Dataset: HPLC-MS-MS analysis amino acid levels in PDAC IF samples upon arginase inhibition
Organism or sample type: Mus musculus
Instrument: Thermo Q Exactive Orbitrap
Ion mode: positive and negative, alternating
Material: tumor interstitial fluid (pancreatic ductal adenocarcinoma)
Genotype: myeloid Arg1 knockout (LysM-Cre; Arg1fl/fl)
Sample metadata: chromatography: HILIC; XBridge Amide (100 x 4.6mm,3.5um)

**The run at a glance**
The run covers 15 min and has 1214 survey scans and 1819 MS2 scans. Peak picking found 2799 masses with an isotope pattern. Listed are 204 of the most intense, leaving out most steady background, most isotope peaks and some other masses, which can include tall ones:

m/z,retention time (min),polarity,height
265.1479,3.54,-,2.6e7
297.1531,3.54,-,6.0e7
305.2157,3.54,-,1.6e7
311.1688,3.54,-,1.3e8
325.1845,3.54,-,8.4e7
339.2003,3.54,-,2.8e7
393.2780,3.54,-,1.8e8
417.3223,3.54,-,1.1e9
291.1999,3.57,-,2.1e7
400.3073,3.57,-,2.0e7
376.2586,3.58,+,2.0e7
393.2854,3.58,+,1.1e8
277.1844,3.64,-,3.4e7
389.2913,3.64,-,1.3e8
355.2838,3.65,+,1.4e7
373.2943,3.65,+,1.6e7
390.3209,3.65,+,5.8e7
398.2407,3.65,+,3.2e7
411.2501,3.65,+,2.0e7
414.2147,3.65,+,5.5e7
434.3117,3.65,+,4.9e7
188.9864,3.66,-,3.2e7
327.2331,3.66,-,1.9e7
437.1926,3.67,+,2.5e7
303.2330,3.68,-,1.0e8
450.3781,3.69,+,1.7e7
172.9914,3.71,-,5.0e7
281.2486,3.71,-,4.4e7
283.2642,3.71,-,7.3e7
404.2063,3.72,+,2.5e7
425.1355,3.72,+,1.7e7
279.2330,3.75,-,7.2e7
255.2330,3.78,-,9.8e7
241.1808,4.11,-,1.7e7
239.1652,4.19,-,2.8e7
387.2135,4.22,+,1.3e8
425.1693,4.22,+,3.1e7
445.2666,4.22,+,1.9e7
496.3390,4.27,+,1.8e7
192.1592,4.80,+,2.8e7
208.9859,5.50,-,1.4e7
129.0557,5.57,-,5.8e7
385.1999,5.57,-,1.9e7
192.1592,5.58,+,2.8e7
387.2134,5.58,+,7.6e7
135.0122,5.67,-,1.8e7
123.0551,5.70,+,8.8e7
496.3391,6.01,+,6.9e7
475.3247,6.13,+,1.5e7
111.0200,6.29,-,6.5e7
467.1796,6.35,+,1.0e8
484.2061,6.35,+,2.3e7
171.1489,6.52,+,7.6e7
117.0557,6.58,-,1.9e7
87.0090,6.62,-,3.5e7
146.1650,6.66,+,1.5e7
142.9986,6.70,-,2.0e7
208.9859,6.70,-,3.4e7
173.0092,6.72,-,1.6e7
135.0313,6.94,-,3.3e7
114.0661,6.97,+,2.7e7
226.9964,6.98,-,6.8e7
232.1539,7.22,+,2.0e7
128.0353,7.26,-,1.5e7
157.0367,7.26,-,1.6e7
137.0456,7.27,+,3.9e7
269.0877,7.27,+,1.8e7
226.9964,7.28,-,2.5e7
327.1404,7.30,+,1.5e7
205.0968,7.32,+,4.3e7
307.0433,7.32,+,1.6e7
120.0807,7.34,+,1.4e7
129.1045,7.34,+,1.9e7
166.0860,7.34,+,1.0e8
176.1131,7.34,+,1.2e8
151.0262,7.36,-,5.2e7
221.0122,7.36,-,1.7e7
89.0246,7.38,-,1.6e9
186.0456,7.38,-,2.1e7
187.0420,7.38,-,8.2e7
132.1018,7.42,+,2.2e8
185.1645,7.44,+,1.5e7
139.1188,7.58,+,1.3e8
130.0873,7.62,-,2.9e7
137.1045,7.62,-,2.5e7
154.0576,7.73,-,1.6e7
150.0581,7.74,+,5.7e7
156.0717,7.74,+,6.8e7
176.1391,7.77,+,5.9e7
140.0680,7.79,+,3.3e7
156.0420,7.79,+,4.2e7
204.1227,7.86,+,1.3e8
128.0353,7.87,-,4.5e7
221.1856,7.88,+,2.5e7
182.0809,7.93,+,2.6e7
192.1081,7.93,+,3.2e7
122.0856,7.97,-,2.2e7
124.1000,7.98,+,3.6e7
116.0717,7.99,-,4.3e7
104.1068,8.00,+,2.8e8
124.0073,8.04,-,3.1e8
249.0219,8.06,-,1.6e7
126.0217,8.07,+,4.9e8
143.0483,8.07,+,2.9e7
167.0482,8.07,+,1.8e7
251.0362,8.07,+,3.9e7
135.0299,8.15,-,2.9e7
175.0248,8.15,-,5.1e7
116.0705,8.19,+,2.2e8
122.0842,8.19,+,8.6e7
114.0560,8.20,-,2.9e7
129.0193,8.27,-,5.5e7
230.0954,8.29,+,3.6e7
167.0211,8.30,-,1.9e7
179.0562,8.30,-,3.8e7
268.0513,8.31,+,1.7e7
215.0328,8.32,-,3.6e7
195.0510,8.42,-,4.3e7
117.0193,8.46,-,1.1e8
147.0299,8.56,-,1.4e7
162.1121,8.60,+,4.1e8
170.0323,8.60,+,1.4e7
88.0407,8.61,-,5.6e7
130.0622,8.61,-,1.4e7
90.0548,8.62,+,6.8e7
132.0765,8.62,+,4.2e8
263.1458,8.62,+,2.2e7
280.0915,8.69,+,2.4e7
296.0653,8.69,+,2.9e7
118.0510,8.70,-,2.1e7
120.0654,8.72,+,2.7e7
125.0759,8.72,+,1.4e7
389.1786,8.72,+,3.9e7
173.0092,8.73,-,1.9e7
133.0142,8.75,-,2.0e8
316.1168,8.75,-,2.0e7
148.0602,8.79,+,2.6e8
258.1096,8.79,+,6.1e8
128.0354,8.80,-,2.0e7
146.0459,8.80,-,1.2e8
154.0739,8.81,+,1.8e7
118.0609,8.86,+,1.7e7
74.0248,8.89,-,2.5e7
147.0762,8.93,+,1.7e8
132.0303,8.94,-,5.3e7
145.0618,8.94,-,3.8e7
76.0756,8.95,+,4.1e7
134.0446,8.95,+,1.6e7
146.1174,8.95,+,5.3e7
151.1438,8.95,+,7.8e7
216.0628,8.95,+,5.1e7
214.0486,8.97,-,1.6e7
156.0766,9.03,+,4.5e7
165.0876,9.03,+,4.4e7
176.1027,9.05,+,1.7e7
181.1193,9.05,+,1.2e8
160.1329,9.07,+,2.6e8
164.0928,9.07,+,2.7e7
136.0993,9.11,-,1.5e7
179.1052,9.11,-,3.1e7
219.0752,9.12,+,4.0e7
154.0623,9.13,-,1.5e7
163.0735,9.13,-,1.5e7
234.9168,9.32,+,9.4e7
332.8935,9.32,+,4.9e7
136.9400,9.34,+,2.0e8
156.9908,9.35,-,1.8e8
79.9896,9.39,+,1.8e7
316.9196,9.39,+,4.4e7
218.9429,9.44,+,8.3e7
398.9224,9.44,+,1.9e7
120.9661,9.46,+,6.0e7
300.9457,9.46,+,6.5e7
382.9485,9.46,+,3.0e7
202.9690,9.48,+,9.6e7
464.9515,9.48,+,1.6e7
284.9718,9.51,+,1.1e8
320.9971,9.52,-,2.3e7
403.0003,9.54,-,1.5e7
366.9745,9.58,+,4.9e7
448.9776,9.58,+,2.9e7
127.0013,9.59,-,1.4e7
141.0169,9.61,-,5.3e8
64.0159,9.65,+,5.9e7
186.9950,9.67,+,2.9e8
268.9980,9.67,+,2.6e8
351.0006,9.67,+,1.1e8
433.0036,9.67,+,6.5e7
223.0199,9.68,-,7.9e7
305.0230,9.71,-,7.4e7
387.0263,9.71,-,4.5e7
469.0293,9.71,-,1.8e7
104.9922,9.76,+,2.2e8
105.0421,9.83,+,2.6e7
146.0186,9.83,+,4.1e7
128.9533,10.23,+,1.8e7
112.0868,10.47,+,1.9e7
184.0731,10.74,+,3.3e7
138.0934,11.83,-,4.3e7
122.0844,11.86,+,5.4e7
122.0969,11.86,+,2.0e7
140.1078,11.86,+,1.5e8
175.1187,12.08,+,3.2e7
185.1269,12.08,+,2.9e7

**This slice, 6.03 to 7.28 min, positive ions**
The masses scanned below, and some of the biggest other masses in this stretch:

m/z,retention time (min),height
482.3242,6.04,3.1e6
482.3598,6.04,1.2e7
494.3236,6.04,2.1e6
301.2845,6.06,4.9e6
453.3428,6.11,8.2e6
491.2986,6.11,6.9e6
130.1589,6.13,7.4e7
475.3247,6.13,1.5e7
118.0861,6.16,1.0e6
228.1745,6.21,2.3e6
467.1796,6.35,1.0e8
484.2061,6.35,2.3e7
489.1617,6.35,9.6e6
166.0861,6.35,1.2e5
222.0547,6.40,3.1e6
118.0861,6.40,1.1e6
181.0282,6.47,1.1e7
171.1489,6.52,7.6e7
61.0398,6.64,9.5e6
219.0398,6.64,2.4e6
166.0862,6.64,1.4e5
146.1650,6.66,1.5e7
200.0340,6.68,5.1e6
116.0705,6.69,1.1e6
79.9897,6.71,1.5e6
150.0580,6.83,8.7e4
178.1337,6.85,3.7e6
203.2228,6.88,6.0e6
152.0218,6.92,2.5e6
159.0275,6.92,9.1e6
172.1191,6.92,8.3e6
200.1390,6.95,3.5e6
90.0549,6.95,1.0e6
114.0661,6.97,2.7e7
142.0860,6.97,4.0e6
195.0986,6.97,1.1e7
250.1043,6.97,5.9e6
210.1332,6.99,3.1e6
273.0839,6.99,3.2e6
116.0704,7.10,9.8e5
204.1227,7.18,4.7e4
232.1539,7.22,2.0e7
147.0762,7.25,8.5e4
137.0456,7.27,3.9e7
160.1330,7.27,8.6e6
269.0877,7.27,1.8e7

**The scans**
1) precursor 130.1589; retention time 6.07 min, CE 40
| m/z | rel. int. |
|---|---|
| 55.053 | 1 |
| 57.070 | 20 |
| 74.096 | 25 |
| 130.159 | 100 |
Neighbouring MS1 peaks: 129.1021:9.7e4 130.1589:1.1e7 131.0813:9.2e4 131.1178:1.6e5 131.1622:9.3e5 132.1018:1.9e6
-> Ion formula C8H20N+; adduct and structure open. Confidence 1.00. Likely class: Organonitrogen compounds.
Peak formulas, by exact mass:
57.070 C4H9+ loss of C4H11N
74.096 C4H12N+ loss of C4H8
130.159 precursor

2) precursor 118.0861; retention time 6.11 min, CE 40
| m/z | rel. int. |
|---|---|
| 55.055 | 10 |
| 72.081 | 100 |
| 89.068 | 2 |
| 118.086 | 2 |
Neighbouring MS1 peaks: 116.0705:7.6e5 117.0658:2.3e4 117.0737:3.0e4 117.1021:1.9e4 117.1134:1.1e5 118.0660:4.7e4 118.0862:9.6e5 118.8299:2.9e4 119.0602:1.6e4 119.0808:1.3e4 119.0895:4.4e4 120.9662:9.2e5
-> Ion formula C5H12NO2+; adduct and structure open. Confidence 1.00. Likely class: Carboxylic acids and derivatives.
Peak formulas, by exact mass:
55.055 C4H7+ loss of CH5NO2
72.081 C4H10N+ loss of CH2O2
118.086 precursor

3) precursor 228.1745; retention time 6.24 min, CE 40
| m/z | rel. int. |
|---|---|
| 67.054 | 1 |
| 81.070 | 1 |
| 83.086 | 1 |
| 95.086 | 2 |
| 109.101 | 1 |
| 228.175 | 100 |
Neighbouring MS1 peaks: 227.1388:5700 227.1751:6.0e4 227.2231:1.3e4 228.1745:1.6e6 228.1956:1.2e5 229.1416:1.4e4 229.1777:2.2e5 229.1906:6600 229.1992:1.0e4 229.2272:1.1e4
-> Ion formula C16H22N+; adduct and structure open. Confidence 0.99.
Peak formulas, by exact mass:
67.054 C5H7+
81.070 C6H9+
83.086 C6H11+
95.086 C7H11+
109.101 C8H13+
228.175 precursor

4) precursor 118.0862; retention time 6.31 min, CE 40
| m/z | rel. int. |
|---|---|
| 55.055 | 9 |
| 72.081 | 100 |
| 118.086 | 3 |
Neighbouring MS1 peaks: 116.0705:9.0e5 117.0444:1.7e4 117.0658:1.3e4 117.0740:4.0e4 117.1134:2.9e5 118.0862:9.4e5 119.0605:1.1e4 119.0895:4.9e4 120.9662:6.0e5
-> Ion formula C5H12NO2+; adduct and structure open. Confidence 1.00. Likely class: Carboxylic acids and derivatives.
Peak formulas, by exact mass:
55.055 C4H7+ loss of CH5NO2
72.081 C4H10N+ loss of CH2O2
118.086 precursor

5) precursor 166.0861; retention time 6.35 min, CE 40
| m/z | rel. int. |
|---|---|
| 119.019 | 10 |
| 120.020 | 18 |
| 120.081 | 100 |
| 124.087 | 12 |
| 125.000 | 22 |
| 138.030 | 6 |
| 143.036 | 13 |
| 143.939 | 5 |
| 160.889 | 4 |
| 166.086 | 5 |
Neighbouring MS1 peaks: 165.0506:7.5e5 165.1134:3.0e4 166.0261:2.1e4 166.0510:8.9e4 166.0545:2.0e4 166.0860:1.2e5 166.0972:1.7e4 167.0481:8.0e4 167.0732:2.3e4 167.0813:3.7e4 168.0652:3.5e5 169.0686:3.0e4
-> C9H12NO2+; most likely C9H11NO2 as [M+H]+. No structure assigned. Confidence 0.97.
Peak formulas, by exact mass:
120.020 C7H4O2+•
120.081 C8H10N+ loss of CH2O2
166.086 precursor
Possible structures for C9H11NO2 [M+H]+ (probability):
Phenylalanine, NC(Cc1ccccc1)C(=O)O, p=17%
other, p=83%

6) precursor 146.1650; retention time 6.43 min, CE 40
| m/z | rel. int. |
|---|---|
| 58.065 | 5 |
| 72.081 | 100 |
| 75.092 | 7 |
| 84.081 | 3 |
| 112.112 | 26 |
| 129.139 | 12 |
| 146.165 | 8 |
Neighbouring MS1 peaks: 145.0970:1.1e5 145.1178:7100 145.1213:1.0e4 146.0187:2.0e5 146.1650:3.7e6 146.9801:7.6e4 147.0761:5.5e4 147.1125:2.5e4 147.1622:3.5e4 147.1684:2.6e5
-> [M+H]+, C7H19N3, NCCCCNCCCN, spermidine [level 2]. Class: Organic nitrogen compounds > Organonitrogen compounds.
Peak formulas, by exact mass:
58.065 C3H8N+ loss of C4H12N2
72.081 C4H10N+ loss of C3H10N2
75.092 C3H11N2+ loss of C4H9N
129.139 C7H17N2+ loss of NH3
146.165 precursor

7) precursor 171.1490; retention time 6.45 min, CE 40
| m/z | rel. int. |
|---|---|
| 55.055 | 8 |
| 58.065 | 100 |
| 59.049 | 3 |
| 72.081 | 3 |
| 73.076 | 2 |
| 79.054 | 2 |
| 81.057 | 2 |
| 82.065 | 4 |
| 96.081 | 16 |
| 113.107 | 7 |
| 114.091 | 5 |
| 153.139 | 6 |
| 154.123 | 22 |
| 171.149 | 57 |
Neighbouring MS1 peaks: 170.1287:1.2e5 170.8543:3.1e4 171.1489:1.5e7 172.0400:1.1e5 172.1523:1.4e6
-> C9H19N2O+; most likely C9H18N2O as [M+H]+. No structure assigned. Confidence 0.98.
Peak formulas, by exact mass:
55.055 C4H7+
58.065 C3H8N+
82.065 C5H8N+ loss of C4H11NO
96.081 C6H10N+ loss of C3H9NO
113.107 C6H13N2+ loss of C3H6O
114.091 C6H12NO+ loss of C3H7N
153.139 C9H17N2+ loss of H2O
154.123 C9H16NO+ loss of NH3
171.149 precursor
Possible structures for C9H18N2O [M+H]+ (probability):
CC1(C)CC(=NO)CC(C)(C)N1, p=38%
other, p=62%

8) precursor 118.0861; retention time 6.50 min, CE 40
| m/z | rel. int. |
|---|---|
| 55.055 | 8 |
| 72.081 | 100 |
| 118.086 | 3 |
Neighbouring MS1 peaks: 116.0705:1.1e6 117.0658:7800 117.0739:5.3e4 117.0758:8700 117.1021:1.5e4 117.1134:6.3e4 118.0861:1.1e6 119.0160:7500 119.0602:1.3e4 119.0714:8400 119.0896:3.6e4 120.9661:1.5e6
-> Ion formula C5H12NO2+; adduct and structure open. Confidence 1.00. Likely class: Carboxylic acids and derivatives.
Peak formulas, by exact mass:
55.055 C4H7+ loss of CH5NO2
72.081 C4H10N+ loss of CH2O2
118.086 precursor

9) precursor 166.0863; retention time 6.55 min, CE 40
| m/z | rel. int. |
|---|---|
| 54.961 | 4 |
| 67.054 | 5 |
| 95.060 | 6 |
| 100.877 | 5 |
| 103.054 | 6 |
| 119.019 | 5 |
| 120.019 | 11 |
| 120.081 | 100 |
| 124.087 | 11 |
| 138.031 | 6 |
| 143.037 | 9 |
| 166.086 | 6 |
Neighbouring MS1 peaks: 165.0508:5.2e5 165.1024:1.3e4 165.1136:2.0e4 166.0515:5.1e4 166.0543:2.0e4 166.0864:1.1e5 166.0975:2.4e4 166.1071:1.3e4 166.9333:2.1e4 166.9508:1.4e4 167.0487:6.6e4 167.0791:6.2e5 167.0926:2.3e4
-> C9H12NO2+; most likely C9H11NO2 as [M+H]+. No structure assigned. Confidence 0.95.
Peak formulas, by exact mass:
67.054 C5H7+ loss of C4H5NO2
103.054 C8H7+ loss of CH5NO2
120.081 C8H10N+ loss of CH2O2
166.086 precursor
Possible structures for C9H11NO2 [M+H]+ (probability):
Phenylalanine, NC(Cc1ccccc1)C(=O)O, p=33%
other, p=67%

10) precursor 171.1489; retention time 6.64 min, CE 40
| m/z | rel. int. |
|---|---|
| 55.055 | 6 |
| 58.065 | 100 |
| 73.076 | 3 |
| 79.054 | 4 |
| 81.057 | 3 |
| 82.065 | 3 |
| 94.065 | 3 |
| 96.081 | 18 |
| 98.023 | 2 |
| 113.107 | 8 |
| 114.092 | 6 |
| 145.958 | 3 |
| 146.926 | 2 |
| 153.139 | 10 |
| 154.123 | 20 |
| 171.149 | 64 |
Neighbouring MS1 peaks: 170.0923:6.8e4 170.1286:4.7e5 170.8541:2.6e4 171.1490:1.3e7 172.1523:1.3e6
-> C9H19N2O+; most likely C9H18N2O as [M+H]+. No structure assigned. Confidence 0.98.
Peak formulas, by exact mass:
55.055 C4H7+
58.065 C3H8N+
96.081 C6H10N+ loss of C3H9NO
113.107 C6H13N2+ loss of C3H6O
114.092 C6H12NO+ loss of C3H7N
153.139 C9H17N2+ loss of H2O
154.123 C9H16NO+ loss of NH3
171.149 precursor
Possible structures for C9H18N2O [M+H]+ (probability):
CC1(C)CC(=NO)CC(C)(C)N1, p=38%
other, p=62%

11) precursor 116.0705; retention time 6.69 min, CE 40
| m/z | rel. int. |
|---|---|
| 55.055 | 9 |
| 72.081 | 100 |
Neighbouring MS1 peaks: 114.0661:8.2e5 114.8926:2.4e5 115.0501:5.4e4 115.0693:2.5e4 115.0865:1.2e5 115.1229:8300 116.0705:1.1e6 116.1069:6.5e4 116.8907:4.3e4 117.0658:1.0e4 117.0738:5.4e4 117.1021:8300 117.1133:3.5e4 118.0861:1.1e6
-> Ion formula C5H10NO2+; adduct and structure open. Confidence 1.00.
Peak formulas, by exact mass:
55.055 C4H7+ loss of CH3NO2
72.081 C4H10N+ loss of CO2

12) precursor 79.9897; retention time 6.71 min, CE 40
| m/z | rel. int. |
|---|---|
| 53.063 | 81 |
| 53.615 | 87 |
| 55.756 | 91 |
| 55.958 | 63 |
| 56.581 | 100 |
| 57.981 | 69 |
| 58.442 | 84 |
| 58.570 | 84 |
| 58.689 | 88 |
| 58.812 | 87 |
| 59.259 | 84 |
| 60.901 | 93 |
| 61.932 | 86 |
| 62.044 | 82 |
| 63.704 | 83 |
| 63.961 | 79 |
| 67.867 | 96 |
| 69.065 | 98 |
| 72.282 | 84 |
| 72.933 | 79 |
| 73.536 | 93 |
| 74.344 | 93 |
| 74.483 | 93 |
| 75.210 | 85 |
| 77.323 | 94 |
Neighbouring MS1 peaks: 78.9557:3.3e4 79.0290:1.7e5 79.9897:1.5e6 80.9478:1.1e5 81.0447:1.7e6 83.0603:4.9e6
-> Reads as inorganic or metal-containing ion. Confidence 0.65.

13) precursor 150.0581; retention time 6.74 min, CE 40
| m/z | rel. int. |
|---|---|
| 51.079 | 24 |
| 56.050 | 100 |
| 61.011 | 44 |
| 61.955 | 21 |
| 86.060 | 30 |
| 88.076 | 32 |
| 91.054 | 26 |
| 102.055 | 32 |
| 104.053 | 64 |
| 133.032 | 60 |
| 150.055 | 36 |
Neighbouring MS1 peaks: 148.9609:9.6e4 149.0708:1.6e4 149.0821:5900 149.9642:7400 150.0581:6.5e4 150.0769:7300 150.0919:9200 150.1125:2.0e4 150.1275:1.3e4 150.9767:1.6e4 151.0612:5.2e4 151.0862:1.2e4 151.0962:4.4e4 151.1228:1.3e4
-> [M+H]+ of C5H11NO2S. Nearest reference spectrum Methionine, CSCCC(N)C(=O)O; the fit is partial, so an isomer is as likely. Belongs to Carboxylic acids and derivatives.
Peak formulas, by exact mass:
56.050 C3H6N+ loss of C2H6O2S
61.011 C2H5S+ loss of C3H7NO2
102.055 C4H8NO2+ loss of CH4S
104.053 C4H10NS+ loss of CH2O2
133.032 C5H9O2S+ loss of NH3

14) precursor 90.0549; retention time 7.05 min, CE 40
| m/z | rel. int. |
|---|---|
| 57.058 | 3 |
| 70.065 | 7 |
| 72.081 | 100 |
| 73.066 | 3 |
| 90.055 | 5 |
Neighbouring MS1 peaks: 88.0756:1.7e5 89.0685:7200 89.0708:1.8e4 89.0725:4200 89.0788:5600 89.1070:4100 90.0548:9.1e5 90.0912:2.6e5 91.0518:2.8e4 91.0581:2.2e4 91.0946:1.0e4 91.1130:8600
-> Tentative composition C3H8NO2+. Some main peaks are unassigned, so the spectrum may be mixed.

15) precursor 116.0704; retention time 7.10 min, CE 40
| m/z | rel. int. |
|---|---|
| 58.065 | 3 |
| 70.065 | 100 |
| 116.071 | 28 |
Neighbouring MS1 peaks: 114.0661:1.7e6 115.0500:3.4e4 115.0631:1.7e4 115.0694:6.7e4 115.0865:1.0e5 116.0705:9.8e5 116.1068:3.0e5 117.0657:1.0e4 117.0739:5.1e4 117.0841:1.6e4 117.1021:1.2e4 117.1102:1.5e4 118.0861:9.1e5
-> Likely Proline, O=C(O)C1CCCN1 (C5H9NO2, [M+H]+). Confidence 0.72. Likely class: Carboxylic acids and derivatives.
Peak formulas, by exact mass:
70.065 C4H8N+ pyrrolinium (proline/pyrrolidine immonium)
116.071 precursor
Possible structures for C5H9NO2 [M+H]+ (probability):
Proline, O=C(O)C1CCCN1, p=72%
other, p=28%

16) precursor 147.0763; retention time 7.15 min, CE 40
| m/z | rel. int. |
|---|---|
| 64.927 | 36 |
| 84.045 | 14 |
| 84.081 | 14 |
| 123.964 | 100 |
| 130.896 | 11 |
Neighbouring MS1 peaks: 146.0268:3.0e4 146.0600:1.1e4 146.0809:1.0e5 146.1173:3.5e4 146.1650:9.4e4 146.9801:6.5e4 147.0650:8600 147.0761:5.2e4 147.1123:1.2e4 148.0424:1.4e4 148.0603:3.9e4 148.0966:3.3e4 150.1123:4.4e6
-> Ion formula C5H11N2O3+; adduct and structure open. Some main peaks are unassigned, so the spectrum may be mixed. The spectrum may be mixed.

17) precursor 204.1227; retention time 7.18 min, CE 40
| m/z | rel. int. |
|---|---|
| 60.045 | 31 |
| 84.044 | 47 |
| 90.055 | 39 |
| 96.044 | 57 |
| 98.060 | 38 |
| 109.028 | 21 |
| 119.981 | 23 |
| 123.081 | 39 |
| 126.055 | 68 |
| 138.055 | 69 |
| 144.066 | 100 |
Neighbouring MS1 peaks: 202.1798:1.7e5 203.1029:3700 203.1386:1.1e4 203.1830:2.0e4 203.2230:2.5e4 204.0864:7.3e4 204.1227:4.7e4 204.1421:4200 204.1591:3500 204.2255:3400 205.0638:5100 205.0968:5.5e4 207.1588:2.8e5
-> Ion formula C9H18NO4+; adduct and structure open. A better scan would help confirm this. Confidence 0.97. The spectrum may be mixed.
Peak formulas, by exact mass:
60.045 C2H6NO+
84.044 C4H6NO+
90.055 C3H8NO2+
96.044 C5H6NO+
98.060 C5H8NO+
109.028 C6H5O2+
123.081 C8H11O+
126.055 C6H8NO2+
138.055 C7H8NO2+
144.066 C6H10NO3+ loss of C3H8O
Possible structures for C9H19NO5 [M+H-H2O]+ (probability):
6-(hydroxymethyl)-3-(propan-2-ylamino)oxane-2,4,5-triol, CC(C)NC1C(O)OC(CO)C(O)C1O, p=6%
3-amino-6-(hydroxymethyl)-4-propan-2-yloxyoxane-2,5-diol, CC(C)OC1C(N)C(O)OC(CO)C1O, p=4%
other, p=90%

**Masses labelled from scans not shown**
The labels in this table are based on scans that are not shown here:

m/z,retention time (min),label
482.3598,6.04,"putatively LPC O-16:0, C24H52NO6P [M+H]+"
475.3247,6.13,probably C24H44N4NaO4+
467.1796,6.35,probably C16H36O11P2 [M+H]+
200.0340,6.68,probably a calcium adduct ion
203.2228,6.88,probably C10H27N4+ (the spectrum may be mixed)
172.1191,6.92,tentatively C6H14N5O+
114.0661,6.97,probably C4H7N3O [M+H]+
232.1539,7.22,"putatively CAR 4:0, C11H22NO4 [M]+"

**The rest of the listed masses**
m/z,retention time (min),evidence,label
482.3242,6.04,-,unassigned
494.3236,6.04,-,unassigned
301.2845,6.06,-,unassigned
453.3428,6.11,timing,probably [M+H]+ of the molecule that gives 475.3247 (C24H44N4O4)
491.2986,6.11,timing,probably [M+K]+ of the molecule that gives 475.3247 (C24H44N4O4)
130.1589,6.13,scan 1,C8H20N+
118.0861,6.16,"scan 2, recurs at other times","C5H12NO2+ (perhaps background, or a peak's tail)"
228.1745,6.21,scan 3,C16H22N+
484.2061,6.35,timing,probably [M+NH4]+ of the molecule that gives 467.1796 (C16H36O11P2)
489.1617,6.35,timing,probably [M+Na]+ of the molecule that gives 467.1796 (C16H36O11P2)
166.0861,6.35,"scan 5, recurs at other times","probably C9H11NO2 [M+H]+ (perhaps background, or a peak's tail)"
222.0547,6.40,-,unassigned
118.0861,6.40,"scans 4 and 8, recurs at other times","C5H12NO2+ (perhaps background, or a peak's tail)"
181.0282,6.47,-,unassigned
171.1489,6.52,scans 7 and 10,probably C9H18N2O [M+H]+
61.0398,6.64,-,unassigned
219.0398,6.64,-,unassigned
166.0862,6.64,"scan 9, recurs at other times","probably C9H11NO2 [M+H]+ (perhaps background, or a peak's tail)"
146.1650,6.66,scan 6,"putatively spermidine, C7H19N3 [M+H]+"
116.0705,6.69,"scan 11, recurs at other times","C5H10NO2+ (perhaps background, or a peak's tail)"
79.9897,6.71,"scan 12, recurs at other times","probably an inorganic or metal-containing ion (perhaps background, or a peak's tail)"
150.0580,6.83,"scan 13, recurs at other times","tentatively Methionine or an isomer, C5H11NO2S [M+H]+ (perhaps background, or a peak's tail)"
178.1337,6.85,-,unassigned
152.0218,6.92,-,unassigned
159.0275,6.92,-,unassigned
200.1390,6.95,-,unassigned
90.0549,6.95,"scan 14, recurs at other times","tentatively C3H8NO2+ (the spectrum may be mixed) (perhaps background, or a peak's tail)"
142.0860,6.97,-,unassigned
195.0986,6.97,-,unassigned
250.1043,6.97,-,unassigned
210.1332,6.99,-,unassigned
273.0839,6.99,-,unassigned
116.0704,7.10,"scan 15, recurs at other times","likely Proline, C5H9NO2 [M+H]+ (perhaps background, or a peak's tail)"
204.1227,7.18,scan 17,probably C9H18NO4+ (the spectrum may be mixed)
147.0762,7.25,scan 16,probably C5H11N2O3+ (the spectrum may be mixed)
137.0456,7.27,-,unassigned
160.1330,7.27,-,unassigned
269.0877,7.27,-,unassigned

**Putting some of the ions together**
- At 6.13 min, 3 masses probably come from one molecule, C24H44N4O4: 475.3247 [M+Na]+, 453.3428 [M+H]+ and 491.2986 [M+K]+.
- At 6.35 min, 3 masses probably come from one molecule, C16H36O11P2: 467.1796 [M+H]+, 489.1617 [M+Na]+ and 484.2061 [M+NH4]+.